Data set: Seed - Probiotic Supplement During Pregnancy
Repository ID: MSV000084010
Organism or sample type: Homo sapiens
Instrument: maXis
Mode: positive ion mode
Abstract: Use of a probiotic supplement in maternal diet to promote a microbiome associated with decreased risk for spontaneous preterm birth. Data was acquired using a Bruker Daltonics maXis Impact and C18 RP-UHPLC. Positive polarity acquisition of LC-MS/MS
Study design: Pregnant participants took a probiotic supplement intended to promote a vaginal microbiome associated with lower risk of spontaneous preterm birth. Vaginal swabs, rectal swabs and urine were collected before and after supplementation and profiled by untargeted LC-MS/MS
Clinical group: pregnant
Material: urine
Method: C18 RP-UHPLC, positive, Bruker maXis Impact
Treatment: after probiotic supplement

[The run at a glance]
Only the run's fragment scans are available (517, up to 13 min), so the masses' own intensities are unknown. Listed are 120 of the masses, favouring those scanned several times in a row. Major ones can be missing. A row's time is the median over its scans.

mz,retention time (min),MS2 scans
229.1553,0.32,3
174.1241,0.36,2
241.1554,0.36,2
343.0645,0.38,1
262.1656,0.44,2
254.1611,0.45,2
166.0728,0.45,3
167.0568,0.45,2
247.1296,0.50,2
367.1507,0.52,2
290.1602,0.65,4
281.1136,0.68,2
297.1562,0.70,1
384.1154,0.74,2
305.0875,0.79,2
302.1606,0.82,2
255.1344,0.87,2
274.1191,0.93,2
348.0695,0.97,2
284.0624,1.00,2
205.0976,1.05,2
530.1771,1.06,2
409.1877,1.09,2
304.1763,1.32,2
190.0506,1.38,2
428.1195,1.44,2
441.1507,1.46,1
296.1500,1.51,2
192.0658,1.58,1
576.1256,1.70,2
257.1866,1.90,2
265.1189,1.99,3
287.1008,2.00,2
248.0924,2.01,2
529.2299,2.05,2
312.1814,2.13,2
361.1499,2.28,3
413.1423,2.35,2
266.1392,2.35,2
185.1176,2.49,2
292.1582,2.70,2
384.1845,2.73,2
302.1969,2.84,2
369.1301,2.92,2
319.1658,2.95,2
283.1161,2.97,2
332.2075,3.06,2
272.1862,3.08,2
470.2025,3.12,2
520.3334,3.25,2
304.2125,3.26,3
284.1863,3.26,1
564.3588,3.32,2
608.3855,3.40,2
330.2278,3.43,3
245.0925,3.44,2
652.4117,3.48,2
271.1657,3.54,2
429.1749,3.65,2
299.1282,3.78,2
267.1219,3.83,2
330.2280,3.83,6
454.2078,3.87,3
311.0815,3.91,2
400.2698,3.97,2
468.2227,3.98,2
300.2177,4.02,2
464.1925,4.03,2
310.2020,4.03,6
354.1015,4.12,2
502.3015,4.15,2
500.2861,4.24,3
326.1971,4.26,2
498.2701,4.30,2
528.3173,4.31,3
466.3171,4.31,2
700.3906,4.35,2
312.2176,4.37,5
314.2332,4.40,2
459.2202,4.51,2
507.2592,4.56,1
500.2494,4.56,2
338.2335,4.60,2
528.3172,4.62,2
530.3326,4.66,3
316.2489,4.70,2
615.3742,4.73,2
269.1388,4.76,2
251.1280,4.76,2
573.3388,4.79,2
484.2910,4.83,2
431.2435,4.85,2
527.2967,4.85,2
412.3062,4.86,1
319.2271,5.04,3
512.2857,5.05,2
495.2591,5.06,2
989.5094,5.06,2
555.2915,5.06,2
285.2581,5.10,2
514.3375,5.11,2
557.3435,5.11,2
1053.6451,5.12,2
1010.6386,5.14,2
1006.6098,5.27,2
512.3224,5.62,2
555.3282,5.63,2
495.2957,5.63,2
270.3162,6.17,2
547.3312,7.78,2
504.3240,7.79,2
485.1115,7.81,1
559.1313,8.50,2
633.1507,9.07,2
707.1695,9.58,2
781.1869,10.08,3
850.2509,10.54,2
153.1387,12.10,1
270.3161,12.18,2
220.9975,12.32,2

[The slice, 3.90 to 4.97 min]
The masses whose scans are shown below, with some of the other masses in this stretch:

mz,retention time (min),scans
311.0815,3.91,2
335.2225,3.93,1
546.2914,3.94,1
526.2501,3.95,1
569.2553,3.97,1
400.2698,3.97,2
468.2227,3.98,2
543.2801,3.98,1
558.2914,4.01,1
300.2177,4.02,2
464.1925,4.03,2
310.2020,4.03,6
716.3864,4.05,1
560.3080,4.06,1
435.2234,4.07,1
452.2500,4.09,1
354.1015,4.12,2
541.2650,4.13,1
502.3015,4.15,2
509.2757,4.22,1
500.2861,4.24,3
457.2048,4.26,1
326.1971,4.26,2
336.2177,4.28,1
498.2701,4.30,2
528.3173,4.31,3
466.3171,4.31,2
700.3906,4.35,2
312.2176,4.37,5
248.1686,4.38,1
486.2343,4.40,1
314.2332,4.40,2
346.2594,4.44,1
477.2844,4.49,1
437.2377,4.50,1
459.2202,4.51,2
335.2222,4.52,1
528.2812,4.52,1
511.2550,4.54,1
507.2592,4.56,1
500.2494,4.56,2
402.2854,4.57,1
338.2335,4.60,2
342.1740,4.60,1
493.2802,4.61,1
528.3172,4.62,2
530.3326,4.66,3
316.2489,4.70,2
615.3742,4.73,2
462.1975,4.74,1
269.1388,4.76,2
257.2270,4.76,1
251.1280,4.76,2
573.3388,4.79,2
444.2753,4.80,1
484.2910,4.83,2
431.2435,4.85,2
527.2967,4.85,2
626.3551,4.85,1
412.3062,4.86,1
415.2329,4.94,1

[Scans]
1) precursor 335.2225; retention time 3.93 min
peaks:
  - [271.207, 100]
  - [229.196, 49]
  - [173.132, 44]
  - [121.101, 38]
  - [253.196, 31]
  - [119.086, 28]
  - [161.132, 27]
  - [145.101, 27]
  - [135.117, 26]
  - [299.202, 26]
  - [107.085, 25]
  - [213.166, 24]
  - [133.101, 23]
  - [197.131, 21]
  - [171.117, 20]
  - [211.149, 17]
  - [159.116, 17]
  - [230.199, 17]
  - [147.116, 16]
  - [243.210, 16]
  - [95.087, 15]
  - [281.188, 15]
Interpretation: The ion is C20H31O4+.
Peak formulas, by exact mass:
- 299.202 C20H27O2+
- 271.207 C19H27O+
- 253.196 C19H25+
- 243.210 C18H27+
- 229.196 C17H25+
- 171.117 C13H15+
- 161.132 C12H17+
- 147.116 C11H15+
- 145.101 C11H13+
- 135.117 C10H15+
- 133.101 C10H13+
- 121.101 C9H13+
- 119.086 C9H11+
- 107.085 C8H11+

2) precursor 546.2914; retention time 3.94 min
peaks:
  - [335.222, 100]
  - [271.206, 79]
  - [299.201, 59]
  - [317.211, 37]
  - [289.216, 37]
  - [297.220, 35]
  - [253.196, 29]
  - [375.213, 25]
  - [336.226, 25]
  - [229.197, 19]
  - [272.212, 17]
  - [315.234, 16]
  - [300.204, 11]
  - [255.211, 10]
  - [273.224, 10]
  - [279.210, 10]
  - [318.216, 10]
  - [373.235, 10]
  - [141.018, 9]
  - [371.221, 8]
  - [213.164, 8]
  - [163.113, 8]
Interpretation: Ion C26H44NO11+, likely [M+NH4]+ of C26H40O11; structure open.
Peak formulas, by exact mass:
- 371.221 C23H31O4+
- 335.222 C20H31O4+
- 317.211 C20H29O3+
- 315.234 C21H31O2+
- 299.201 C20H27O2+
- 297.220 C21H29O+
- 289.216 C19H29O2+
- 279.210 C21H27+
- 271.206 C19H27O+
- 255.211 C19H27+
- 253.196 C19H25+
- 213.164 C16H21+
- 163.113 C11H15O+
- 141.018 C6H5O4+

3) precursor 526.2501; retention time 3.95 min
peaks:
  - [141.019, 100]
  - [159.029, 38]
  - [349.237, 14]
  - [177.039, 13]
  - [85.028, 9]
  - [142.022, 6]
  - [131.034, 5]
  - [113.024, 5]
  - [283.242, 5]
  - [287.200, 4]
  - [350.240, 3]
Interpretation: Ion C22H40NO13+, likely [M+NH4]+ of C22H36O13; structure open.
Peak formulas, by exact mass:
- 349.237 C21H33O4+
- 287.200 C19H27O2+
- 283.242 C21H31+
- 177.039 C6H9O6+
- 159.029 C6H7O5+
- 141.019 C6H5O4+
- 131.034 C5H7O4+
- 113.024 C5H5O3+
- 85.028 C4H5O2+

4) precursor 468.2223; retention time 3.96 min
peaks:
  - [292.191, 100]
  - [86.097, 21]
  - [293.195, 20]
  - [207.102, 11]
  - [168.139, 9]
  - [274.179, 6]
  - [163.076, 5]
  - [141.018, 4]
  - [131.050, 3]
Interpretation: Ion C23H34NO9+, likely [M+H]+ of C23H33NO9; structure open.
Peak formulas, by exact mass:
- 292.191 C17H26NO3+
- 207.102 C12H15O3+
- 168.139 C10H18NO+
- 163.076 C10H11O2+
- 86.097 C5H12N+
Structure candidates for C23H33NO9 [M+H]+, most likely first:
- 20% COc1cc(CCCCC(=O)N2CCCCC2)ccc1OC1OC(C(=O)O)C(O)C(O)C1O (in silico)
- 80% something else

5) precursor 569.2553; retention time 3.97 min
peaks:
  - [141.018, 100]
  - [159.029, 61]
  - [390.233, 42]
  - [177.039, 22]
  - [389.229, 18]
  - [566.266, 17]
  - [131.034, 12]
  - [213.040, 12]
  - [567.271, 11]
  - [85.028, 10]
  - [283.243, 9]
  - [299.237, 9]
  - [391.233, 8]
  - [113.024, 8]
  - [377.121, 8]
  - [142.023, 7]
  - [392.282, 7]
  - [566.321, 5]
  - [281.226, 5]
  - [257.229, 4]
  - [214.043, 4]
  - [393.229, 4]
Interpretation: Low-mass fragments fit 159.029 C6H7O5+, 131.034 C5H7O4+, 113.024 C5H5O3+, 85.028 C4H5O2+.

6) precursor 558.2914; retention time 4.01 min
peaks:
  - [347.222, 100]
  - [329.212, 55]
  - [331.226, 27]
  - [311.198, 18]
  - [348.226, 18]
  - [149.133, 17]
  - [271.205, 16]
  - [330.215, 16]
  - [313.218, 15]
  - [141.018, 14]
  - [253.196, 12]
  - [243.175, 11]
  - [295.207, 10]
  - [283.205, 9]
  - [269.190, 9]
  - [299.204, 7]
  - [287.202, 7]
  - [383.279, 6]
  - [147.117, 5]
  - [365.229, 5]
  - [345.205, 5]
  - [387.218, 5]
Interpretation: Ion C27H44NO11+, likely [M+NH4]+ of C27H40O11; structure open.
Peak formulas, by exact mass:
- 383.279 C22H39O5+
- 347.222 C21H31O4+
- 345.205 C21H29O4+
- 331.226 C21H31O3+
- 329.212 C21H29O3+
- 313.218 C21H29O2+
- 295.207 C21H27O+
- 287.202 C19H27O2+
- 283.205 C20H27O+
- 271.205 C19H27O+
- 269.190 C19H25O+
- 253.196 C19H25+
- 243.175 C17H23O+
- 149.133 C11H17+
- 147.117 C11H15+
- 141.018 C6H5O4+
Structure candidates for C27H40O11 [M+NH4]+, most likely first:
- 19% CC12CCC(OC3OC(C(=O)O)C(O)C(O)C3O)CC1CCC1C2C(=O)CC2(C)C1CCC2(O)C(=O)CO
- 19% CC12CCC(O)CC1CCC1C2C(=O)CC2(C)C1CCC2(O)C(=O)COC1OC(C(=O)O)C(O)C(O)C1O
- 3% Tetrahydroaldosterone-3-glucuronide, CC12CCC(OC3OC(C(=O)O)C(O)C(O)C3O)CC1CCC1C2C2CC3(C(O)O2)C(C(=O)CO)CCC13
- 59% something else

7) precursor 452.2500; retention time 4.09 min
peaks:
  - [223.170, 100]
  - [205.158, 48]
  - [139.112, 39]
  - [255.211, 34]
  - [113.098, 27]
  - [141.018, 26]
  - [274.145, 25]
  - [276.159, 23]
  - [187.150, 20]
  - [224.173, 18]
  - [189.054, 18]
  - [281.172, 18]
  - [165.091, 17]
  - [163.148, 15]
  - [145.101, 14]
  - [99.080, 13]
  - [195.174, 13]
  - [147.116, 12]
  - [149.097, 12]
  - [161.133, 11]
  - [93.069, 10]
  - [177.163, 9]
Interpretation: Ion C20H38NO10+, likely [M+NH4]+ of C20H34O10; structure open.
Peak formulas, by exact mass:
- 255.211 C19H27+
- 223.170 C14H23O2+
- 205.158 C14H21O+
- 195.174 C13H23O+
- 189.054 C11H9O3+
- 177.163 C13H21+
- 165.091 C10H13O2+
- 163.148 C12H19+
- 161.133 C12H17+
- 149.097 C10H13O+
- 147.116 C11H15+
- 145.101 C11H13+
- 141.018 C6H5O4+
- 139.112 C9H15O+
- 99.080 C6H11O+
- 93.069 C7H9+

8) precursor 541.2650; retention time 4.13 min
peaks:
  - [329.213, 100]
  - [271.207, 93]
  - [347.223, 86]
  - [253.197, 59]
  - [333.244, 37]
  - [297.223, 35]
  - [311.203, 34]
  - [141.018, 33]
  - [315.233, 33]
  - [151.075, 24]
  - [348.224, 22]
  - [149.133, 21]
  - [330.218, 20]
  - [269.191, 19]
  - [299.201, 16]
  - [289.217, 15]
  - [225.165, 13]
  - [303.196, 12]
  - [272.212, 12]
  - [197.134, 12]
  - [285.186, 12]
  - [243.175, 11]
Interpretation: Ion C27H41O11+, likely [M+H]+ of C27H40O11; structure open. Likely class: Steroids and steroid derivatives.
Peak formulas, by exact mass:
- 347.223 C21H31O4+
- 333.244 C21H33O3+
- 329.213 C21H29O3+
- 315.233 C21H31O2+
- 303.196 C19H27O3+
- 299.201 C20H27O2+
- 297.223 C21H29O+
- 289.217 C19H29O2+
- 285.186 C19H25O2+
- 271.207 C19H27O+
- 269.191 C19H25O+
- 243.175 C17H23O+
- 225.165 C17H21+
- 151.075 C9H11O2+
- 149.133 C11H17+
- 141.018 C6H5O4+
Structure candidates for C27H40O11 [M+H]+, most likely first:
- 13% CC12CCC(OC3OC(C(=O)O)C(O)C(O)C3O)CC1CCC1C2C(=O)CC2(C)C1CCC2(O)C(=O)CO
- 10% CC12CCC(O)CC1CCC1C2C(=O)CC2(C)C1CCC2(O)C(=O)COC1OC(C(=O)O)C(O)C(O)C1O
- 7% Tetrahydroaldosterone-3-glucuronide, CC12CCC(OC3OC(C(=O)O)C(O)C(O)C3O)CC1CCC1C2C2CC3(C(O)O2)C(C(=O)CO)CCC13
- 70% something else

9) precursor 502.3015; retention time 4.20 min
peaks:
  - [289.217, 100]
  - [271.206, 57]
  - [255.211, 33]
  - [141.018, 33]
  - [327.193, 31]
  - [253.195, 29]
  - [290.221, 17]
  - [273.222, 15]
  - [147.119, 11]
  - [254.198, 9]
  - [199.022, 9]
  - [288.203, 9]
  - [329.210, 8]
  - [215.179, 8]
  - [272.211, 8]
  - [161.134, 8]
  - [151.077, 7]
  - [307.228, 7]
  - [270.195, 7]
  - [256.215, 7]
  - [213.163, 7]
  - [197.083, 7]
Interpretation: The ion is C25H44NO9+.
Peak formulas, by exact mass:
- 307.228 C19H31O3+
- 289.217 C19H29O2+
- 273.222 C19H29O+
- 271.206 C19H27O+
- 255.211 C19H27+
- 253.195 C19H25+
- 215.179 C16H23+
- 141.018 C6H5O4+

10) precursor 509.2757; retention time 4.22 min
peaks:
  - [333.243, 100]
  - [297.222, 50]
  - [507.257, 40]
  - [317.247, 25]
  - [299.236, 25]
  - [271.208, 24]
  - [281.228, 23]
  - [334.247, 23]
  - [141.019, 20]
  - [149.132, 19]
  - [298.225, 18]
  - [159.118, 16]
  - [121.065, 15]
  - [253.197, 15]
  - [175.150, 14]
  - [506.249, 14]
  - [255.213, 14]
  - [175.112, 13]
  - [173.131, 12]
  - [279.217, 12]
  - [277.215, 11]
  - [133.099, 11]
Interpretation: Best ion formula, uncertain: C27H41O9+.
Peak formulas, by exact mass:
- 333.243 C21H33O3+
- 317.247 C21H33O2+
- 299.236 C21H31O+
- 297.222 C21H29O+
- 281.228 C21H29+
- 279.217 C14H31O5+
- 175.112 C12H15O+
- 159.118 C12H15+
- 149.132 C11H17+
- 141.019 C6H5O4+
- 121.065 C8H9O+

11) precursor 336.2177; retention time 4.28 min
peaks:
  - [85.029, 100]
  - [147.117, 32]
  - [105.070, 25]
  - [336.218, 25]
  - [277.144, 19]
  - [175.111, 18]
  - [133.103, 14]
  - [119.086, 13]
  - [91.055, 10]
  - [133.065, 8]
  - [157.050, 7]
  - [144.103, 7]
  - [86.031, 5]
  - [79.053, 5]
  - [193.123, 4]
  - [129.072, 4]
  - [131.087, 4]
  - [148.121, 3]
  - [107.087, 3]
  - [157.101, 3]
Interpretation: The ion is C19H30NO4+.
Peak formulas, by exact mass:
- 336.218 precursor
- 277.144 C16H21O4+
- 193.123 C12H17O2+
- 175.111 C12H15O+
- 157.050 C7H9O4+
- 147.117 C11H15+
- 144.103 C7H14NO2+
- 133.065 C9H9O+
- 119.086 C9H11+
- 105.070 C8H9+
- 91.055 C7H7+
- 85.029 C4H5O2+
- 79.053 C6H7+

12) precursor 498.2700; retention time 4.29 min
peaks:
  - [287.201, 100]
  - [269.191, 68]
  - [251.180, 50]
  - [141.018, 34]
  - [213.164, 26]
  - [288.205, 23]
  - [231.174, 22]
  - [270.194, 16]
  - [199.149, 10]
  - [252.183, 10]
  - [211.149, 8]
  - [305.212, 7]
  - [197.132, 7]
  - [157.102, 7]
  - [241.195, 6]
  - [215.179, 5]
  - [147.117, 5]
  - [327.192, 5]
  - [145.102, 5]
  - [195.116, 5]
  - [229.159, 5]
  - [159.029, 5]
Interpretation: Ion C25H40NO9+, likely [M+NH4]+ of C25H36O9; structure open.
Peak formulas, by exact mass:
- 305.212 C19H29O3+
- 287.201 C19H27O2+
- 269.191 C19H25O+
- 251.180 C19H23+
- 241.195 C18H25+
- 231.174 C16H23O+
- 229.159 C16H21O+
- 215.179 C16H23+
- 213.164 C16H21+
- 211.149 C16H19+
- 199.149 C15H19+
- 197.132 C15H17+
- 195.116 C15H15+
- 159.029 C6H7O5+
- 157.102 C12H13+
- 147.117 C11H15+
- 141.018 C6H5O4+
Structure candidates for C25H36O9 [M+NH4]+, most likely first:
- 10% 11-Oxo-androsterone glucuronide, CC12CC(=O)C3C(CCC4CC(OC5OC(C(=O)O)C(O)C(O)C5O)CCC43C)C1CCC2=O
- 90% something else

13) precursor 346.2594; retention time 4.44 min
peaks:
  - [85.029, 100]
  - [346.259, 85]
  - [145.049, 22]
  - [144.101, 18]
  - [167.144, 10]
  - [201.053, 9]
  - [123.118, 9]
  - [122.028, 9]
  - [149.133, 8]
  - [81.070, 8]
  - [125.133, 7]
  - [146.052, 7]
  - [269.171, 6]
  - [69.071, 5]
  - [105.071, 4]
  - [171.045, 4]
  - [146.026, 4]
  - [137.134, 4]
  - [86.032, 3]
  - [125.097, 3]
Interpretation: Level 3: CAR 11:0;O | C18H35NO5 | [M+H]+. Only the carbons, unsaturation and extra oxygens of the chain are known.
Peak formulas, by exact mass:
- 346.259 precursor
- 149.133 C11H17+
- 145.049 C6H9O4+
- 144.101 C7H14NO2+
- 125.133 C9H17+
- 123.118 C9H15+
- 105.071 C8H9+
- 85.029 C4H5O2+
- 81.070 C6H9+
- 69.071 C5H9+

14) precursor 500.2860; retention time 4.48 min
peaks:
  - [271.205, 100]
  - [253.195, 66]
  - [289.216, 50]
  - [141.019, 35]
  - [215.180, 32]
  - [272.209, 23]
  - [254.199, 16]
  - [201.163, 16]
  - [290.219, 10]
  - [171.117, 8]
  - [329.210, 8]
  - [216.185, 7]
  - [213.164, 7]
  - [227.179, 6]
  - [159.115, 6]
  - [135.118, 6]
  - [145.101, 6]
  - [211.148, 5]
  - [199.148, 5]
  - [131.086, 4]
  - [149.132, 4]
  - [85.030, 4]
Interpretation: Ion C25H42NO9+, likely [M+NH4]+ of C25H38O9; structure open. Likely class: Steroids and steroid derivatives.
Peak formulas, by exact mass:
- 289.216 C19H29O2+
- 271.205 C19H27O+
- 253.195 C19H25+
- 227.179 C17H23+
- 215.180 C16H23+
- 213.164 C16H21+
- 211.148 C16H19+
- 201.163 C15H21+
- 199.148 C15H19+
- 171.117 C13H15+
- 149.132 C11H17+
- 145.101 C11H13+
- 141.019 C6H5O4+
- 131.086 C10H11+
Structure candidates for C25H38O9 [M+NH4]+, most likely first:
- 23% 11-beta-hydroxyandrosterone-3-glucuronide, CC12CC(O)C3C(CCC4CC(OC5OC(C(=O)O)C(O)C(O)C5O)CCC43C)C1CCC2=O
- 77% something else

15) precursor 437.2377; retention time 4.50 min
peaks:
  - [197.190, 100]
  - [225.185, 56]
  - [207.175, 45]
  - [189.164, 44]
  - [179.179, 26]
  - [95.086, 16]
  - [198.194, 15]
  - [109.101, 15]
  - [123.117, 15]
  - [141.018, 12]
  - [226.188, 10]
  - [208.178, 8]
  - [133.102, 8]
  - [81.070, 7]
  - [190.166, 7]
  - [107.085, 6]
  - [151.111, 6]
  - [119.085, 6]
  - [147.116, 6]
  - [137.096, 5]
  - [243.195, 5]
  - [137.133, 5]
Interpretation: Ion C20H37O10+, likely [M+H]+ of C20H36O10; structure open.
Peak formulas, by exact mass:
- 243.195 C14H27O3+
- 225.185 C14H25O2+
- 207.175 C14H23O+
- 197.190 C13H25O+
- 189.164 C14H21+
- 179.179 C13H23+
- 151.111 C10H15O+
- 141.018 C6H5O4+
- 137.133 C10H17+
- 137.096 C9H13O+
- 133.102 C10H13+
- 123.117 C9H15+
- 109.101 C8H13+
- 107.085 C8H11+
- 95.086 C7H11+
- 81.070 C6H9+

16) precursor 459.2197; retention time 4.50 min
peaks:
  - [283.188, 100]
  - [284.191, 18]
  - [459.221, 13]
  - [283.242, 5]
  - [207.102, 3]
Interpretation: Elutes with scan 15, and the two masses fit one molecule, C20H36O10, as [M+H]+ there and [M+Na]+ here. So this ion is probably C20H36NaO10+.
Peak formulas, by exact mass:
- 459.221 precursor
- 283.188 C14H28NaO4+

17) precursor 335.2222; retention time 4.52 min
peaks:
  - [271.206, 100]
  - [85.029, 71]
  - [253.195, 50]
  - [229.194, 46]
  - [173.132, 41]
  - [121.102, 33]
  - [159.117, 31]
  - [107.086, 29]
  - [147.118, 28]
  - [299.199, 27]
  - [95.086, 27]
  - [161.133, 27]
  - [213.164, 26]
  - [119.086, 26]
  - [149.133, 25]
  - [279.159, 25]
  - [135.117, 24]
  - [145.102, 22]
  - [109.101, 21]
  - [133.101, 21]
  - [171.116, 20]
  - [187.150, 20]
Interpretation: The ion is C20H31O4+.
Peak formulas, by exact mass:
- 279.159 C16H23O4+
- 271.206 C19H27O+
- 253.195 C19H25+
- 229.194 C17H25+
- 213.164 C16H21+
- 173.132 C13H17+
- 171.116 C13H15+
- 161.133 C12H17+
- 159.117 C12H15+
- 149.133 C11H17+
- 145.102 C11H13+
- 135.117 C10H15+
- 133.101 C10H13+
- 121.102 C9H13+
- 119.086 C9H11+
- 109.101 C8H13+
- 107.086 C8H11+
- 95.086 C7H11+
- 85.029 C4H5O2+

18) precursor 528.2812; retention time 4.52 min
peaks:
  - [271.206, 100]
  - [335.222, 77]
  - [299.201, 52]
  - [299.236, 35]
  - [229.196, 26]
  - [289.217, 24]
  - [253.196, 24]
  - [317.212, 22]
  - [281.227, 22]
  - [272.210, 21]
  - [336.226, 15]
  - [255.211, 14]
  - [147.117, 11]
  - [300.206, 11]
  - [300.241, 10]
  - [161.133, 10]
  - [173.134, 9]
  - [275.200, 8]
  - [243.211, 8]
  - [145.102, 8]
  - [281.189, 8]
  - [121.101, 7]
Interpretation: Ion C26H42NO10+, likely [M+NH4]+ of C26H38O10; structure open.
Peak formulas, by exact mass:
- 335.222 C20H31O4+
- 317.212 C20H29O3+
- 299.236 C21H31O+
- 299.201 C20H27O2+
- 289.217 C19H29O2+
- 281.227 C21H29+
- 271.206 C19H27O+
- 255.211 C19H27+
- 253.196 C19H25+
- 243.211 C18H27+
- 229.196 C17H25+
- 173.134 C13H17+
- 161.133 C12H17+
- 147.117 C11H15+
- 145.102 C11H13+
- 121.101 C9H13+

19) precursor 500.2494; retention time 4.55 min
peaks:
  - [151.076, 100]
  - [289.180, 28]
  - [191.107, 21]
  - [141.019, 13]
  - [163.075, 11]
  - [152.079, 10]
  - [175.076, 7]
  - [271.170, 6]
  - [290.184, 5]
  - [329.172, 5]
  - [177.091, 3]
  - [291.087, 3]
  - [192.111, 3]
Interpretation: Ion C24H38NO10+, likely [M+NH4]+ of C24H34O10; structure open.
Peak formulas, by exact mass:
- 289.180 C18H25O3+
- 271.170 C18H23O2+
- 191.107 C12H15O2+
- 175.076 C11H11O2+
- 163.075 C10H11O2+
- 151.076 C9H11O2+
- 141.019 C6H5O4+

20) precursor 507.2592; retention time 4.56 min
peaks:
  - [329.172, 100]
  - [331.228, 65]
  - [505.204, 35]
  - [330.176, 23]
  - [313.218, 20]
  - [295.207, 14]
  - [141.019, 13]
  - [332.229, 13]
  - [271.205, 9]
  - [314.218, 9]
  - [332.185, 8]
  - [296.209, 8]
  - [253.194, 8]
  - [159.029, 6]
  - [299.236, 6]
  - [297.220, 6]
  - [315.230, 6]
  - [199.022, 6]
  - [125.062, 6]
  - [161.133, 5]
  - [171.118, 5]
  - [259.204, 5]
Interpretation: Precursor loses C6H8O6 to 331.228. Low-mass fragments fit 161.133 C12H17+, 141.019 C6H5O4+.

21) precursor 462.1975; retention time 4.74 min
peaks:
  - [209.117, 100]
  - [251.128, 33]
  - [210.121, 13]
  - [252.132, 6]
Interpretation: Ion C20H32NO11+, likely [M+NH4]+ of C20H28O11; structure open.
Peak formulas, by exact mass:
- 251.128 C14H19O4+
- 209.117 C12H17O3+

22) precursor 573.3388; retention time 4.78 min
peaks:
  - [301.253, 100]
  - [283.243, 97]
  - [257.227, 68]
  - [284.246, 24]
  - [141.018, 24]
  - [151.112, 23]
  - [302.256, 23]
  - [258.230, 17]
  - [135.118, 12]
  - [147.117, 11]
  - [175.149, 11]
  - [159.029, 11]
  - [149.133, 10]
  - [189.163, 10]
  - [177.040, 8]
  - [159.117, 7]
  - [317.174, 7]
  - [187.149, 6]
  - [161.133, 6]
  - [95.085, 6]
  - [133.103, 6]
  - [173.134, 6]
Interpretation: Ranked ion formulas (unconfirmed): C28H49N2O10+, score 0.53. If C28H49N2O10+: fragments: 301.253 C21H33O+, 283.243 C21H31+, 257.227 C19H29+, 189.163 C14H21+, 187.149 C14H19+, 177.040 C6H9O6+, 175.149 C13H19+, 161.133 C12H17+, 159.117 C12H15+, 159.029 C6H7O5+, 151.112 C10H15O+, 149.133 C11H17+, 147.117 C11H15+, 141.018 C6H5O4+, 135.118 C10H15+, 95.085 C7H11+.

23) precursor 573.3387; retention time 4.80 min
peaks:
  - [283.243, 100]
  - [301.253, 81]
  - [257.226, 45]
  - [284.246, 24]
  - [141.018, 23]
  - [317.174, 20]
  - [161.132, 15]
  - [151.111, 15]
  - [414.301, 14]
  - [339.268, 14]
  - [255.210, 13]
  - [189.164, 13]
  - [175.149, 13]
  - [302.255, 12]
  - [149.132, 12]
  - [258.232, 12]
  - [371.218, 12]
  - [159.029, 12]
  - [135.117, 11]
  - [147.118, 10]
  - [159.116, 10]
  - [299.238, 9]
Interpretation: Low-mass fragments fit 161.132 C12H17+, 135.117 C10H15+.

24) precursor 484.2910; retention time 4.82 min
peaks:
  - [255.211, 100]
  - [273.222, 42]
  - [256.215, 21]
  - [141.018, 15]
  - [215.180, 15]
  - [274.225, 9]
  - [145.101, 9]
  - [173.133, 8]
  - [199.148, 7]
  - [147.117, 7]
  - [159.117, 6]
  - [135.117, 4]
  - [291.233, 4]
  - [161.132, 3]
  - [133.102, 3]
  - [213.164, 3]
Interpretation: Likely Androsterone glucuronide, CC12CCC3C(CCC4CC(OC5OC(C(=O)O)C(O)C(O)C5O)CCC43C)C1CCC2=O or a close isomer (C25H38O8, [M+NH4]+).
Peak formulas, by exact mass:
- 291.233 C19H31O2+
- 273.222 C19H29O+
- 255.211 C19H27+
- 215.180 C16H23+
- 199.148 C15H19+
- 173.133 C13H17+
- 159.117 C12H15+
- 147.117 C11H15+
- 145.101 C11H13+
- 141.018 C6H5O4+
- 135.117 C10H15+

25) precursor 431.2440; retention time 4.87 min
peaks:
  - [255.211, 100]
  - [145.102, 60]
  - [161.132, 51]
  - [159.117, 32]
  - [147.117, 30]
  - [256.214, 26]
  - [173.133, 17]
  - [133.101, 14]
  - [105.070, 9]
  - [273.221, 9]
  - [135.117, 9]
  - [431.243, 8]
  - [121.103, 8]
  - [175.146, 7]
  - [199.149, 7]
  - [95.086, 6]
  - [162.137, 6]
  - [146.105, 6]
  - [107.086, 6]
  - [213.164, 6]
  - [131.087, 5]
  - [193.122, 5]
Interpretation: Comes out with scan 24, and together they fit one molecule, C25H38O8, as [M+NH4]+ there and [M+H-2H2O]+ here. Likely Androsterone glucuronide, CC12CCC3C(CCC4CC(OC5OC(C(=O)O)C(O)C(O)C5O)CCC43C)C1CCC2=O or a close isomer (C25H38O8, [M+H-2H2O]+).
Peak formulas, by exact mass:
- 431.243 precursor
- 273.221 C19H29O+
- 255.211 C19H27+
- 213.164 C16H21+
- 199.149 C15H19+
- 193.122 C12H17O2+
- 173.133 C13H17+
- 161.132 C12H17+
- 159.117 C12H15+
- 147.117 C11H15+
- 145.102 C11H13+
- 135.117 C10H15+
- 133.101 C10H13+
- 107.086 C8H11+
- 105.070 C8H9+
- 95.086 C7H11+

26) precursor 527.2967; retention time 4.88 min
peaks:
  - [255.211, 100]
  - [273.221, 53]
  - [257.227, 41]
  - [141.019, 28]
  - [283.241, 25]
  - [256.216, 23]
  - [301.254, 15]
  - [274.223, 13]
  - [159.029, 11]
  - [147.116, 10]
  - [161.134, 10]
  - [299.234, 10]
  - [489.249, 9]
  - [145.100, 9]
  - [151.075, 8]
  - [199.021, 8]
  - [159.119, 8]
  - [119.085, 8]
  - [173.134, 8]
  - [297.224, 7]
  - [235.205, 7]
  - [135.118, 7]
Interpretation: Low-mass fragments fit 141.019 C6H5O4+, 135.118 C10H15+.

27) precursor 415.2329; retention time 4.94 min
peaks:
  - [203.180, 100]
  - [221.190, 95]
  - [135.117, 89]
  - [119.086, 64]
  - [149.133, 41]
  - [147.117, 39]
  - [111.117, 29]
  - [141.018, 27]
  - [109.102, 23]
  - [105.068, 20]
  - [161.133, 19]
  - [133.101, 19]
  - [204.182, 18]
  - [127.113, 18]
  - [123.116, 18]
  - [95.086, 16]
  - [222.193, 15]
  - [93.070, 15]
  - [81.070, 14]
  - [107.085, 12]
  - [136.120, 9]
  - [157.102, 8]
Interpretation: The ion is C21H35O8+.
Peak formulas, by exact mass:
- 221.190 C15H25O+
- 203.180 C15H23+
- 161.133 C12H17+
- 157.102 C12H13+
- 149.133 C11H17+
- 147.117 C11H15+
- 141.018 C6H5O4+
- 135.117 C10H15+
- 133.101 C10H13+
- 127.113 C8H15O+
- 123.116 C9H15+
- 119.086 C9H11+
- 111.117 C8H15+
- 109.102 C8H13+
- 107.085 C8H11+
- 95.086 C7H11+
- 93.070 C7H9+
- 81.070 C6H9+

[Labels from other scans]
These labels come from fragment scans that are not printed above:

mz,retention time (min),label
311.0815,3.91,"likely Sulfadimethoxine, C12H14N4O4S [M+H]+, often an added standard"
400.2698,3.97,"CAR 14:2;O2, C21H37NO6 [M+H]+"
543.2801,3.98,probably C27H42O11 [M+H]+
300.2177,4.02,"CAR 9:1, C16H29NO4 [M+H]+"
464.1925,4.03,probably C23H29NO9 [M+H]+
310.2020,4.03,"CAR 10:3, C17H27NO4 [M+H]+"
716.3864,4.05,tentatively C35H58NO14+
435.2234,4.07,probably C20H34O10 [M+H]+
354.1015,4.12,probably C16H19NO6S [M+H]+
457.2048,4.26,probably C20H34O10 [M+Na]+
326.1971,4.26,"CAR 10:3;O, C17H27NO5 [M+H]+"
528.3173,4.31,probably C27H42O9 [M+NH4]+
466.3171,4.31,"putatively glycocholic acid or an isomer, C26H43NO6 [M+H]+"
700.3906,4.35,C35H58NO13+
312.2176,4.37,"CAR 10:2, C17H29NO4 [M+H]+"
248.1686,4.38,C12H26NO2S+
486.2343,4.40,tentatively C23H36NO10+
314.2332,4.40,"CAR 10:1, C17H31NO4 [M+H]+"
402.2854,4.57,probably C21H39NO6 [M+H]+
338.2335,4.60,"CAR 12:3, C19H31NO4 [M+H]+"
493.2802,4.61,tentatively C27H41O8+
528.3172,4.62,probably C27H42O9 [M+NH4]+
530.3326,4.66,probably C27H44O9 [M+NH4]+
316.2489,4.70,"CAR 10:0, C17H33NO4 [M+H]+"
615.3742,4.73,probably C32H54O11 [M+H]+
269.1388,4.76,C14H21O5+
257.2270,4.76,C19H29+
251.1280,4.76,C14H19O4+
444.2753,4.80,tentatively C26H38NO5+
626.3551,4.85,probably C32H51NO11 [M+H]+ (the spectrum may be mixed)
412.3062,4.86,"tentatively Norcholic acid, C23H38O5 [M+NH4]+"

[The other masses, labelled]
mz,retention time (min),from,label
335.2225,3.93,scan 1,C20H31O4+
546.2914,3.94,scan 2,probably C26H40O11 [M+NH4]+
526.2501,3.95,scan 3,probably C22H36O13 [M+NH4]+
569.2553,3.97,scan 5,unknown
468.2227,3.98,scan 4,probably C23H33NO9 [M+H]+
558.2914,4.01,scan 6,probably C27H40O11 [M+NH4]+
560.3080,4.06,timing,probably [M+NH4]+ of the molecule that gives 543.2801 (C27H42O11)
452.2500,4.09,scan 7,probably C20H34O10 [M+NH4]+
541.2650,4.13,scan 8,probably C27H40O11 [M+H]+
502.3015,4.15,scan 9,C25H44NO9+
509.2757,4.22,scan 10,tentatively C27H41O9+
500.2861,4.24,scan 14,probably C25H38O9 [M+NH4]+
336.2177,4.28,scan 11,C19H30NO4+
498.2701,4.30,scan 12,probably C25H36O9 [M+NH4]+
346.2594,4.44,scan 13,"CAR 11:0;O, C18H35NO5 [M+H]+"
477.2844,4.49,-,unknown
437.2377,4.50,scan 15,probably C20H36O10 [M+H]+
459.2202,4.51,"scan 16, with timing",probably [M+Na]+ of the molecule that gives 437.2377 (C20H36O10)
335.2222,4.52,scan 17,C20H31O4+
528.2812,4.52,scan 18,probably C26H38O10 [M+NH4]+
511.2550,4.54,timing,probably [M+H]+ of the molecule that gives 528.2812 (C26H38O10)
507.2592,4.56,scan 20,unknown
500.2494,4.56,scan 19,probably C24H34O10 [M+NH4]+
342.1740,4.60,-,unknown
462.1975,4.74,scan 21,probably C20H28O11 [M+NH4]+
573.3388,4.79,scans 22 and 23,unknown
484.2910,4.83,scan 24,"likely Androsterone glucuronide or an isomer, C25H38O8 [M+NH4]+"
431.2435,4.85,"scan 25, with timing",probably [M+H-2H2O]+ of the molecule that gives 484.2910 (likely Androsterone glucuronide or an isomer)
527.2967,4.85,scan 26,unknown
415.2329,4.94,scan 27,C21H35O8+

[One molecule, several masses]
- At 3.98 min, 2 masses probably come from one molecule, C27H42O11: 543.2801 [M+H]+ and 560.3080 [M+NH4]+.
- At 4.50 min, 2 masses probably come from one molecule, C20H36O10: 437.2377 [M+H]+ and 459.2202 [M+Na]+.
- At 4.52 min, 2 masses probably come from one molecule, C26H38O10: 528.2812 [M+NH4]+ and 511.2550 [M+H]+.
- At 4.83 min, 2 masses probably come from one molecule, likely Androsterone glucuronide or an isomer (C25H38O8): 484.2910 [M+NH4]+ and 431.2435 [M+H-2H2O]+.